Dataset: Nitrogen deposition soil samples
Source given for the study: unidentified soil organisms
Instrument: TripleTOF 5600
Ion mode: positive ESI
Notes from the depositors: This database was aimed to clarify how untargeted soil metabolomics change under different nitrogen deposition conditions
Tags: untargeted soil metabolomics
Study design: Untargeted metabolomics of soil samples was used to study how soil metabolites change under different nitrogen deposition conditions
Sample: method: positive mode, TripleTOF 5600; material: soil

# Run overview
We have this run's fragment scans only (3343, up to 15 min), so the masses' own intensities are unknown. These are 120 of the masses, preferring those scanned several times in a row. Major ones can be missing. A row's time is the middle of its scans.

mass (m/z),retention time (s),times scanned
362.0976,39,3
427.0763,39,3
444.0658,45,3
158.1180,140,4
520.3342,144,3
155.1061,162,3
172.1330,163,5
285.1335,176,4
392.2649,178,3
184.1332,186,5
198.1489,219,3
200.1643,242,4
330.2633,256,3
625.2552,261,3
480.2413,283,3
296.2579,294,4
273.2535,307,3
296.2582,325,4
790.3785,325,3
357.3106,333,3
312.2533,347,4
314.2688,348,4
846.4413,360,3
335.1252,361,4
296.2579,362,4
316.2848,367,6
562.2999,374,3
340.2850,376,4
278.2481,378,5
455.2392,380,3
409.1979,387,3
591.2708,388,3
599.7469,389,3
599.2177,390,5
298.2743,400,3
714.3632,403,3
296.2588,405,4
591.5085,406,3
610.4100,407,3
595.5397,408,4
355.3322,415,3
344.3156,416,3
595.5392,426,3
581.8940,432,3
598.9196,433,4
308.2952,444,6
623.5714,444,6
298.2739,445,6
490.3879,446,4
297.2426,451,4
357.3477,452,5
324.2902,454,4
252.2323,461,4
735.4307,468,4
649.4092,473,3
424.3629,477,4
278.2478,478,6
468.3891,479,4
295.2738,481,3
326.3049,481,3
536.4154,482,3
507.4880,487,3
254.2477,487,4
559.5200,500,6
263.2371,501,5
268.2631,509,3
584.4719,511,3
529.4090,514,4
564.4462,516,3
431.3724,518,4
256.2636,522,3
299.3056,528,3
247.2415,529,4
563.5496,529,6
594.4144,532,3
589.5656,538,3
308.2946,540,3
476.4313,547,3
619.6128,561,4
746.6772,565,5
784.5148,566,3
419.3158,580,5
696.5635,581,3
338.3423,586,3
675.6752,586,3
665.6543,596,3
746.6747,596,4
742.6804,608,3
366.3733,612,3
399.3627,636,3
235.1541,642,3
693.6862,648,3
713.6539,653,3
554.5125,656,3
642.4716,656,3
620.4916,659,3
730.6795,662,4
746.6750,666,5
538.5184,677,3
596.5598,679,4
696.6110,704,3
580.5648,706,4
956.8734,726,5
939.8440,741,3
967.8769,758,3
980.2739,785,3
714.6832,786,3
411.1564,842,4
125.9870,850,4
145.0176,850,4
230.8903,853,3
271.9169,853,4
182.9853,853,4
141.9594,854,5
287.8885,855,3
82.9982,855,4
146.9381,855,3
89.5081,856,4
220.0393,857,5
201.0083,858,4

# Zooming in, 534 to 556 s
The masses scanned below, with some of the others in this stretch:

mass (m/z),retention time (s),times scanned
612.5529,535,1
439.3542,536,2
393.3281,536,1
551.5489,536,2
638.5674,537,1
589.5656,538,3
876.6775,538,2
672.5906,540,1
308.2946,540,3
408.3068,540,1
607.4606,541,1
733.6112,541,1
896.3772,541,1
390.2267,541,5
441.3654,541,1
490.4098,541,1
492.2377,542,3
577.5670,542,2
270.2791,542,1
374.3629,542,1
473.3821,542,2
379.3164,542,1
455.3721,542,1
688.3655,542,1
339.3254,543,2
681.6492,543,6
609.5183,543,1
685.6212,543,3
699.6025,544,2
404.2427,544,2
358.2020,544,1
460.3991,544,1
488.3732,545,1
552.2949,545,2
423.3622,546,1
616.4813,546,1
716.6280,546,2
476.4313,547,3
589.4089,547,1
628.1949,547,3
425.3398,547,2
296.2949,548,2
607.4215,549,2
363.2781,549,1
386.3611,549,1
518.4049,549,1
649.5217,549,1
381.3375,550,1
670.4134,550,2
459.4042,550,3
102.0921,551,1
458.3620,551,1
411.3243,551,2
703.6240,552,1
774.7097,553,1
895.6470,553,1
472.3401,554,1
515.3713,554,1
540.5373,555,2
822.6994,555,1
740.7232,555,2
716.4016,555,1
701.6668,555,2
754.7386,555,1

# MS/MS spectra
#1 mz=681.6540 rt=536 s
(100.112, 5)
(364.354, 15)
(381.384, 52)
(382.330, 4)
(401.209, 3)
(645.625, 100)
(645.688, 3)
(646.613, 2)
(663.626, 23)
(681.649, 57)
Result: Likely formula C42H84N2O4 ([M+H]+, ion C42H85N2O4+). Confidence 0.94. Class: Fatty Acyls.
Assigned peaks: 100.112 = C6H14N+; 381.384 = C24H49N2O+; 645.625 = C42H81N2O2+; 681.649 = precursor
Chance of each structure for C42H84N2O4 [M+H]+: CCCCCCC(O)CCCCCCCCCCC(=O)NCCCCCCNC(=O)CCCCCCCCCCC(O)CCCCCC, p=0.46; CCCCCCCCC(O)CCCCCCCCC(=O)NCCCCCCNC(=O)CCCCCCCCC(O)CCCCCCCC, p=0.05; none of these, p=0.49

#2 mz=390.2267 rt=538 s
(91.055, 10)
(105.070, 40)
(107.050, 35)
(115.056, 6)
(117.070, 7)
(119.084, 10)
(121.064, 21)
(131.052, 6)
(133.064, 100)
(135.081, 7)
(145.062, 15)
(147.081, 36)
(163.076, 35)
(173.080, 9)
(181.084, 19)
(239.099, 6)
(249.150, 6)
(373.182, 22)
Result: Ion formula C22H32NO5+; adduct and structure open. Confidence 0.99.
Assigned peaks: 91.055 = C7H7+; 105.070 = C8H9+; 107.050 = C7H7O+; 117.070 = C9H9+; 121.064 = C8H9O+; 133.064 = C9H9O+; 135.081 = C9H11O+; 147.081 = C10H11O+; 163.076 = C10H11O2+; 249.150 = C15H21O3+

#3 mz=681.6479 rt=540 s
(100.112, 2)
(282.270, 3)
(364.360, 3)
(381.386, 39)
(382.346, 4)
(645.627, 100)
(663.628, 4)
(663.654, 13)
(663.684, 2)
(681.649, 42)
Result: Likely formula C42H84N2O4 ([M+H]+, ion C42H85N2O4+). Confidence 0.96. Class: Fatty Acyls.
Assigned peaks: 381.386 = C24H49N2O+; 645.627 = C42H81N2O2+; 681.649 = precursor
Chance of each structure for C42H84N2O4 [M+H]+: CCCCCCC(O)CCCCCCCCCCC(=O)NCCCCCCNC(=O)CCCCCCCCCCC(O)CCCCCC, p=0.46; CCCCCCCCC(O)CCCCCCCCC(=O)NCCCCCCNC(=O)CCCCCCCCC(O)CCCCCCCC, p=0.05; none of these, p=0.49

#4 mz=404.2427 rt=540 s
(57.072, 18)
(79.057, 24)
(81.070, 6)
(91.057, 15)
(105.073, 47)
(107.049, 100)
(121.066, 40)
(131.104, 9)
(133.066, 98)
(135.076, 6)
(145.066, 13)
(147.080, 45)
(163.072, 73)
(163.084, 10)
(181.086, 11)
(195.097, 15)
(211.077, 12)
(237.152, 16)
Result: Ion formula C23H34NO5+; adduct and structure open. This scan alone may not settle the call.

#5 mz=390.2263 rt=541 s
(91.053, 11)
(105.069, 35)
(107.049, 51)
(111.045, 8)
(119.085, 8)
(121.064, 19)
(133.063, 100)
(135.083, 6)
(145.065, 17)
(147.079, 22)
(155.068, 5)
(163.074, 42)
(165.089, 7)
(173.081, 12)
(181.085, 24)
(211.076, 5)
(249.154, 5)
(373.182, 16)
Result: By mass alone: 119.085 C9H11+, 111.045 C6H7O2+, 105.069 C8H9+. No confident formula. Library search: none.

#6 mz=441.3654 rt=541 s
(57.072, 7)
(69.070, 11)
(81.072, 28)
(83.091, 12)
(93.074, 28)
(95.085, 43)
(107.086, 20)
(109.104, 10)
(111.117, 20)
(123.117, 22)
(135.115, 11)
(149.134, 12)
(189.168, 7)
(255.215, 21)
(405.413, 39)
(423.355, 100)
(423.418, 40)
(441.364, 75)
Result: Losses from the precursor: H2O to 423.355. By mass alone: 123.117 C9H15+, 111.117 C8H15+, 107.086 C8H11+, 69.070 C5H9+. No confident formula. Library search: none.

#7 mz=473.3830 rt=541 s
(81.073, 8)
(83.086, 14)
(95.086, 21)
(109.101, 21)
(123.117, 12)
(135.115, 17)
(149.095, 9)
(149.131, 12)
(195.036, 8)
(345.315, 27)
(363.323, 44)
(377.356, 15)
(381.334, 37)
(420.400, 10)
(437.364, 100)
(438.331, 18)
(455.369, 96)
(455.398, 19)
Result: Tentatively the lipid MG 24:1;O2 (C27H52O6, [M+H]+). This scan alone may not settle the call. Confidence 0.69.
Assigned peaks: 83.086 = C6H11+; 95.086 = C7H11+; 109.101 = C8H13+; 123.117 = C9H15+; 149.095 = C10H13O+; 345.315 = C24H41O+; 381.334 = C24H45O3+; 437.364 = C27H49O4+

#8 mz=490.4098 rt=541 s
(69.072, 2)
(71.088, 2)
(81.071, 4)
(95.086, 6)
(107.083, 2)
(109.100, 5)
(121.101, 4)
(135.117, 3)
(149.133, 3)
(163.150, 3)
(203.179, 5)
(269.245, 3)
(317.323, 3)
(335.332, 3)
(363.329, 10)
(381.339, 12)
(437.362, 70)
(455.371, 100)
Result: Comes out with scan 7, and the two masses fit one molecule, C27H52O6, as [M+H]+ there and [M+NH4]+ here. Tentatively the lipid MG 24:1;O2 (C27H52O6, [M+NH4]+). Confidence 0.54.
Assigned peaks: 95.086 = C7H11+; 203.179 = C15H23+; 437.362 = C27H49O4+; 455.371 = C27H51O5+

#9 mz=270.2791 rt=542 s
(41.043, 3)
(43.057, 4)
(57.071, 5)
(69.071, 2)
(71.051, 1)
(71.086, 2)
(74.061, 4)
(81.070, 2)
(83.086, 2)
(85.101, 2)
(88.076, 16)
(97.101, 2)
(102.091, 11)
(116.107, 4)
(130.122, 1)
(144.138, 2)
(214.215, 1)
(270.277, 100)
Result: Tentative formulas, best first: C17H36NO+, score 0.75. The first would be C17H35NO as [M+H]+. If C17H36NO+: fragment formulas: 144.138 C8H18NO+, 130.122 C7H16NO+, 116.107 C6H14NO+, 102.091 C5H12NO+, 97.101 C7H13+, 88.076 C4H10NO+, 85.101 C6H13+, 83.086 C6H11+, 81.070 C6H9+, 74.061 C3H8NO+, 71.086 C5H11+, 69.071 C5H9+, 57.071 C4H9+. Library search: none.

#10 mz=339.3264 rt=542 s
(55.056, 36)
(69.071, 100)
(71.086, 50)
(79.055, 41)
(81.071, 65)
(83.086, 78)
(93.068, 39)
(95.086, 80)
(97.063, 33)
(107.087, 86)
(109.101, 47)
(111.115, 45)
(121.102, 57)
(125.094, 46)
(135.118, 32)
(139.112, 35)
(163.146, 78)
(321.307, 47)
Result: Likely formula C22H42O2 ([M+H]+, ion C22H43O2+). Confidence 0.82.
Assigned peaks: 69.071 = C5H9+; 71.086 = C5H11+; 79.055 = C6H7+; 81.071 = C6H9+; 83.086 = C6H11+; 95.086 = C7H11+; 107.087 = C8H11+; 109.101 = C8H13+; 121.102 = C9H13+; 139.112 = C9H15O+

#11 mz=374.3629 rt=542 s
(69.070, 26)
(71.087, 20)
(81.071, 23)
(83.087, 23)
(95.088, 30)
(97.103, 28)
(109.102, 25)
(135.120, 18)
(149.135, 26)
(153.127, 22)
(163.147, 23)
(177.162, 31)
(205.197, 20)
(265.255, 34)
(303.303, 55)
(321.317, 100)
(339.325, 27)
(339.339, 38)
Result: Tentative composition C22H48NO3+. Another ion of the same compound would help confirm this.

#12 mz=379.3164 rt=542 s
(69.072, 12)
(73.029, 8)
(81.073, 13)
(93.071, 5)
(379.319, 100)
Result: Tentative composition C22H44NaO3+. Another ion of the same compound would help confirm this.

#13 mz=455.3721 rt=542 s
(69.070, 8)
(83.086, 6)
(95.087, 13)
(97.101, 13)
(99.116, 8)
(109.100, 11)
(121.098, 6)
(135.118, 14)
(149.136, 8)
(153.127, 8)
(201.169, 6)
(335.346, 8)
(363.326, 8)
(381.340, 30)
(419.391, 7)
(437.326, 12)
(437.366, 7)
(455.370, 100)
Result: Elutes with scan 7, and the two masses fit one molecule, C27H52O6, as [M+H]+ there and [M+H-H2O]+ here. Without that clue: By mass alone: 135.118 C10H15+, 97.101 C7H13+, 95.087 C7H11+, 83.086 C6H11+, 69.070 C5H9+. No confident formula. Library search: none.

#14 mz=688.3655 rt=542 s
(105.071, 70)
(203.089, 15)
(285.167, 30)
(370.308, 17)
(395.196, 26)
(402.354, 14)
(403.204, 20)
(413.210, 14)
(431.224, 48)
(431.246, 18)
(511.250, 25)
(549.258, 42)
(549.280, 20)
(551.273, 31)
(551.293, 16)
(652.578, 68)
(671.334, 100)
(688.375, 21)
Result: By mass alone: 105.071 C8H9+. No confident formula. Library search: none.

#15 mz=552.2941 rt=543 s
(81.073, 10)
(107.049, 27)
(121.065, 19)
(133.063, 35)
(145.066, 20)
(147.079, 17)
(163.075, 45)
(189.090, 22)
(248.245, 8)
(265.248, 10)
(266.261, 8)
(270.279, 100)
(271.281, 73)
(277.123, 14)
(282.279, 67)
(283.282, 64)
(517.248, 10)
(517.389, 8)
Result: Tentative composition C32H42NO7+. This scan alone may not settle the call.

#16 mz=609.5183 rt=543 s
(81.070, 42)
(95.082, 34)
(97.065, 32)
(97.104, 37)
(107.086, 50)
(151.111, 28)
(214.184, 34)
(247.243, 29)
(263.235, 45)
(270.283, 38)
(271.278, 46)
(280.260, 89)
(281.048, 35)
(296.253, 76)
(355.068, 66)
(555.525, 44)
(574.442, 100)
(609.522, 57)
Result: By mass alone: 107.086 C8H11+, 81.070 C6H9+. No confident formula. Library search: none.

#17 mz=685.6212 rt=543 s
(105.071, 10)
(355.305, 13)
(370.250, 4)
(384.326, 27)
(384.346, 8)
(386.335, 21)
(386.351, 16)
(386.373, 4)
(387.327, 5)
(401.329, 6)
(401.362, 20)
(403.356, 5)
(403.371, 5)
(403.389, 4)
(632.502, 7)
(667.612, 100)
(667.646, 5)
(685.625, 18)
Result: Likely formula C44H80N2O3 ([M+H]+, ion C44H81N2O3+). Confidence 0.81. Class: Fatty Acyls.
Assigned peaks: 105.071 = C8H9+; 384.326 = C26H42NO+; 384.346 = C23H46NO3+; 387.327 = C26H43O2+; 403.356 = C27H47O2+; 403.371 = C26H47N2O+; 403.389 = C23H51N2O3+; 667.612 = C44H79N2O2+; 685.625 = precursor
Chance of each structure for C44H80N2O3 [M+H]+: CCCCCCCCCCCCCCCCCC(=O)NCc1cccc(CNC(=O)CCCCCCCCCCC(O)CCCCCC)c1, p=0.21; CCCCCCCCCCCCCCCCCC(=O)NCc1cccc(CNC(=O)CCCCCCCCCCCCCCCCCO)c1 (in silico), p=0.03; none of these, p=0.76

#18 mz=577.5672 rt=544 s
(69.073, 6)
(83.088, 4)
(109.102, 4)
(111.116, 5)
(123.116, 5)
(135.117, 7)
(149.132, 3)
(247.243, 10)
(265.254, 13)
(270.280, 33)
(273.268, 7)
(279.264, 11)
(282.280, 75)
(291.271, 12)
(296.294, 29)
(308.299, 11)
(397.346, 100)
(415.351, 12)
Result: By mass alone: 135.117 C10H15+, 123.116 C9H15+. No confident formula. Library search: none.

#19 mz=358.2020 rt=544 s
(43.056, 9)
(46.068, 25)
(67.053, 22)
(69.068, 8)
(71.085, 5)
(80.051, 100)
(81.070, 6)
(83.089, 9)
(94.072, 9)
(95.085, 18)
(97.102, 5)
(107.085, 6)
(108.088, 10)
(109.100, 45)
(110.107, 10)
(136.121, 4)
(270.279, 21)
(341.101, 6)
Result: By mass alone: 107.085 C8H11+, 95.085 C7H11+, 81.070 C6H9+, 71.085 C5H11+. No confident formula. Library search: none.

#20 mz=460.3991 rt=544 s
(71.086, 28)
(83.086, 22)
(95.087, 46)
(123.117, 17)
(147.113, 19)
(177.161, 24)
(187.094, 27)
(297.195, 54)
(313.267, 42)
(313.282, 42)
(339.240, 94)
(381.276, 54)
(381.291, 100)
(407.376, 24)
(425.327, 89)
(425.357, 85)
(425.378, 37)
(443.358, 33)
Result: By mass alone: 147.113 C6H15N2O2+, 123.117 C9H15+, 83.086 C6H11+, 71.086 C5H11+. No confident formula. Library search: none.

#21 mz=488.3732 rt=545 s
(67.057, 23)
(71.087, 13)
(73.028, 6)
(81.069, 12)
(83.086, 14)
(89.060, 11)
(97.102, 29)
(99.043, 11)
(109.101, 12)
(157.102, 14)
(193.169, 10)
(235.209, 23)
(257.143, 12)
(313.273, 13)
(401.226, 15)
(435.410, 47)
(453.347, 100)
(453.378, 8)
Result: By mass alone: 109.101 C8H13+, 97.102 C7H13+, 89.060 C4H9O2+, 83.086 C6H11+, 81.069 C6H9+, 73.028 C3H5O2+. No confident formula. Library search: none.

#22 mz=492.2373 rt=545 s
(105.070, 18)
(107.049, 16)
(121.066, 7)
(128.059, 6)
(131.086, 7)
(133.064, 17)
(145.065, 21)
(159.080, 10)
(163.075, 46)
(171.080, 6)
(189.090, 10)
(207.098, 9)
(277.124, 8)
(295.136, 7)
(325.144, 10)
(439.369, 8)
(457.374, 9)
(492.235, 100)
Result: By mass alone: 131.086 C10H11+, 121.066 C8H9O+, 105.070 C8H9+. No confident formula. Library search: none.

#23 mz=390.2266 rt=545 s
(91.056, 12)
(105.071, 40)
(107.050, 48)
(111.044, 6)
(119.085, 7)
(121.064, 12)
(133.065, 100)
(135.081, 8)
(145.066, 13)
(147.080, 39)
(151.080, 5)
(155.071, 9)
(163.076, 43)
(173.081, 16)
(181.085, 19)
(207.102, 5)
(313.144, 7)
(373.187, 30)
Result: Ion formula C22H32NO5+; adduct and structure open. Confidence 0.99.
Assigned peaks: 105.071 = C8H9+; 107.050 = C7H7O+; 111.044 = C6H7O2+; 119.085 = C9H11+; 121.064 = C8H9O+; 133.065 = C9H9O+; 135.081 = C9H11O+; 145.066 = C10H9O+; 147.080 = C10H11O+; 155.071 = C8H11O3+; 163.076 = C10H11O2+; 173.081 = C8H13O4+; 207.102 = C12H15O3+; 313.144 = C19H21O4+

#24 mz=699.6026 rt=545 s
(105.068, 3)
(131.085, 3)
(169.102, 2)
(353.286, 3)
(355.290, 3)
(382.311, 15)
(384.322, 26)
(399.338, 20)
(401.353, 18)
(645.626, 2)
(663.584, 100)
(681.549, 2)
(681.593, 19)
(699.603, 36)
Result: Losses from the precursor: H2O to 681.593, 2 H2O to 663.584. No confident formula. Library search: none.

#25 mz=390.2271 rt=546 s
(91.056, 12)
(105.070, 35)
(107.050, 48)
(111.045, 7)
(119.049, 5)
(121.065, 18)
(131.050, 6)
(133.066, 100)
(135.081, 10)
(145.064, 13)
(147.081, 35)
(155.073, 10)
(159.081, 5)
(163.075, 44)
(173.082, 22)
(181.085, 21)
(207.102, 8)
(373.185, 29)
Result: Ion formula C22H32NO5+; adduct and structure open. Confidence 0.99.
Assigned peaks: 105.070 = C8H9+; 107.050 = C7H7O+; 111.045 = C6H7O2+; 119.049 = C8H7O+; 121.065 = C8H9O+; 131.050 = C9H7O+; 133.066 = C9H9O+; 135.081 = C9H11O+; 145.064 = C10H9O+; 147.081 = C10H11O+; 155.073 = C11H9N+•; 159.081 = C11H11O+; 163.075 = C10H11O2+; 173.082 = C8H13O4+; 207.102 = C12H15O3+

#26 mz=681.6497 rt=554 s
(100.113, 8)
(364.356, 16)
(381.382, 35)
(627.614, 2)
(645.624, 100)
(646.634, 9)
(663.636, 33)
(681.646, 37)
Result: Likely formula C42H84N2O4 ([M+H]+, ion C42H85N2O4+).

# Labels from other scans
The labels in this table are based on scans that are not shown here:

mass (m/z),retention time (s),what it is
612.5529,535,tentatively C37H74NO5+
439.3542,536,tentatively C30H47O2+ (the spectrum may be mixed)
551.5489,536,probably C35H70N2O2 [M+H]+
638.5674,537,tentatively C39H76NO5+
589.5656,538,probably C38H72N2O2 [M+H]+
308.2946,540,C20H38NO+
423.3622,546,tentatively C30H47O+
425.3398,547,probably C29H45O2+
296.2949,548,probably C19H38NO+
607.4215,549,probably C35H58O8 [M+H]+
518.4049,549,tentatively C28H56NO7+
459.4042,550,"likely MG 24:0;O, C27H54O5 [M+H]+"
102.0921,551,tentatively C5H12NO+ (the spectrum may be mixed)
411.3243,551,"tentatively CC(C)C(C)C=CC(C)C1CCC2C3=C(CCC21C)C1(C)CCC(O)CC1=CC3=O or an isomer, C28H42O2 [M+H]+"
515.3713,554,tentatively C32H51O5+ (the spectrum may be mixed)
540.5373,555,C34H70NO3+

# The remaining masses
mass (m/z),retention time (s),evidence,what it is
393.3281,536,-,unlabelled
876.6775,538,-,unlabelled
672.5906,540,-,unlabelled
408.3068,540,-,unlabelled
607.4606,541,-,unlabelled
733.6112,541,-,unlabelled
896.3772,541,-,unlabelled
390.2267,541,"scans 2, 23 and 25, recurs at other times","C22H32NO5+ (perhaps background, or a peak's tail)"
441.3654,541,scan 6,unlabelled
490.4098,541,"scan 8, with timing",probably [M+NH4]+ of the molecule that gives 473.3821 (tentatively MG 24:1;O2)
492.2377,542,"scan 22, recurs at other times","unlabelled (perhaps background, or a peak's tail)"
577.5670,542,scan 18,unlabelled
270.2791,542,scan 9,unlabelled
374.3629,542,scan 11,tentatively C22H48NO3+
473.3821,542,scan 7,"tentatively MG 24:1;O2, C27H52O6 [M+H]+"
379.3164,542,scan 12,tentatively C22H44NaO3+
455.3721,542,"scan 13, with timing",probably [M+H-H2O]+ of the molecule that gives 473.3821 (tentatively MG 24:1;O2)
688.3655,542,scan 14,unlabelled
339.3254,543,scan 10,probably C22H42O2 [M+H]+
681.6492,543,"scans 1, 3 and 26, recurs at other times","probably C42H84N2O4 [M+H]+ (perhaps background, or a peak's tail)"
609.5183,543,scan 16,unlabelled
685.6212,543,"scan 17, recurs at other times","probably C44H80N2O3 [M+H]+ (perhaps background, or a peak's tail)"
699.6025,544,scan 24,unlabelled
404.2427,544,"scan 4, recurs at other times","probably C23H34NO5+ (perhaps background, or a peak's tail)"
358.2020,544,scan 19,unlabelled
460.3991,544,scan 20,unlabelled
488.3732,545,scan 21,unlabelled
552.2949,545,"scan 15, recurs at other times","tentatively C32H42NO7+ (perhaps background, or a peak's tail)"
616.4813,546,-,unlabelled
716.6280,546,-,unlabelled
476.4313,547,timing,probably [M+NH4]+ of the molecule that gives 459.4042 (likely MG 24:0;O)
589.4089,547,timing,probably [M+H-H2O]+ of the molecule that gives 607.4215 (C35H58O8)
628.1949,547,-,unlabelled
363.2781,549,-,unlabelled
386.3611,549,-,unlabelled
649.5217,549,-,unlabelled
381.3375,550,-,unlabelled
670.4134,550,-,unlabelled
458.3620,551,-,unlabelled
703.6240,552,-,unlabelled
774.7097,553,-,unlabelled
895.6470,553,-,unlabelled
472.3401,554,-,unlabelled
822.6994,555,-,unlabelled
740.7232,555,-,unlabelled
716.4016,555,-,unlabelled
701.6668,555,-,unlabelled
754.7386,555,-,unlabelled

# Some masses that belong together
- At 542 s, 3 masses probably come from one molecule, tentatively MG 24:1;O2 (C27H52O6): 473.3821 [M+H]+, 490.4098 [M+NH4]+ and 455.3721 [M+H-H2O]+.
- At 549 s, 2 masses probably come from one molecule, C35H58O8: 607.4215 [M+H]+ and 589.4089 [M+H-H2O]+.
- At 550 s, 2 masses probably come from one molecule, likely MG 24:0;O (C27H54O5): 459.4042 [M+H]+ and 476.4313 [M+NH4]+.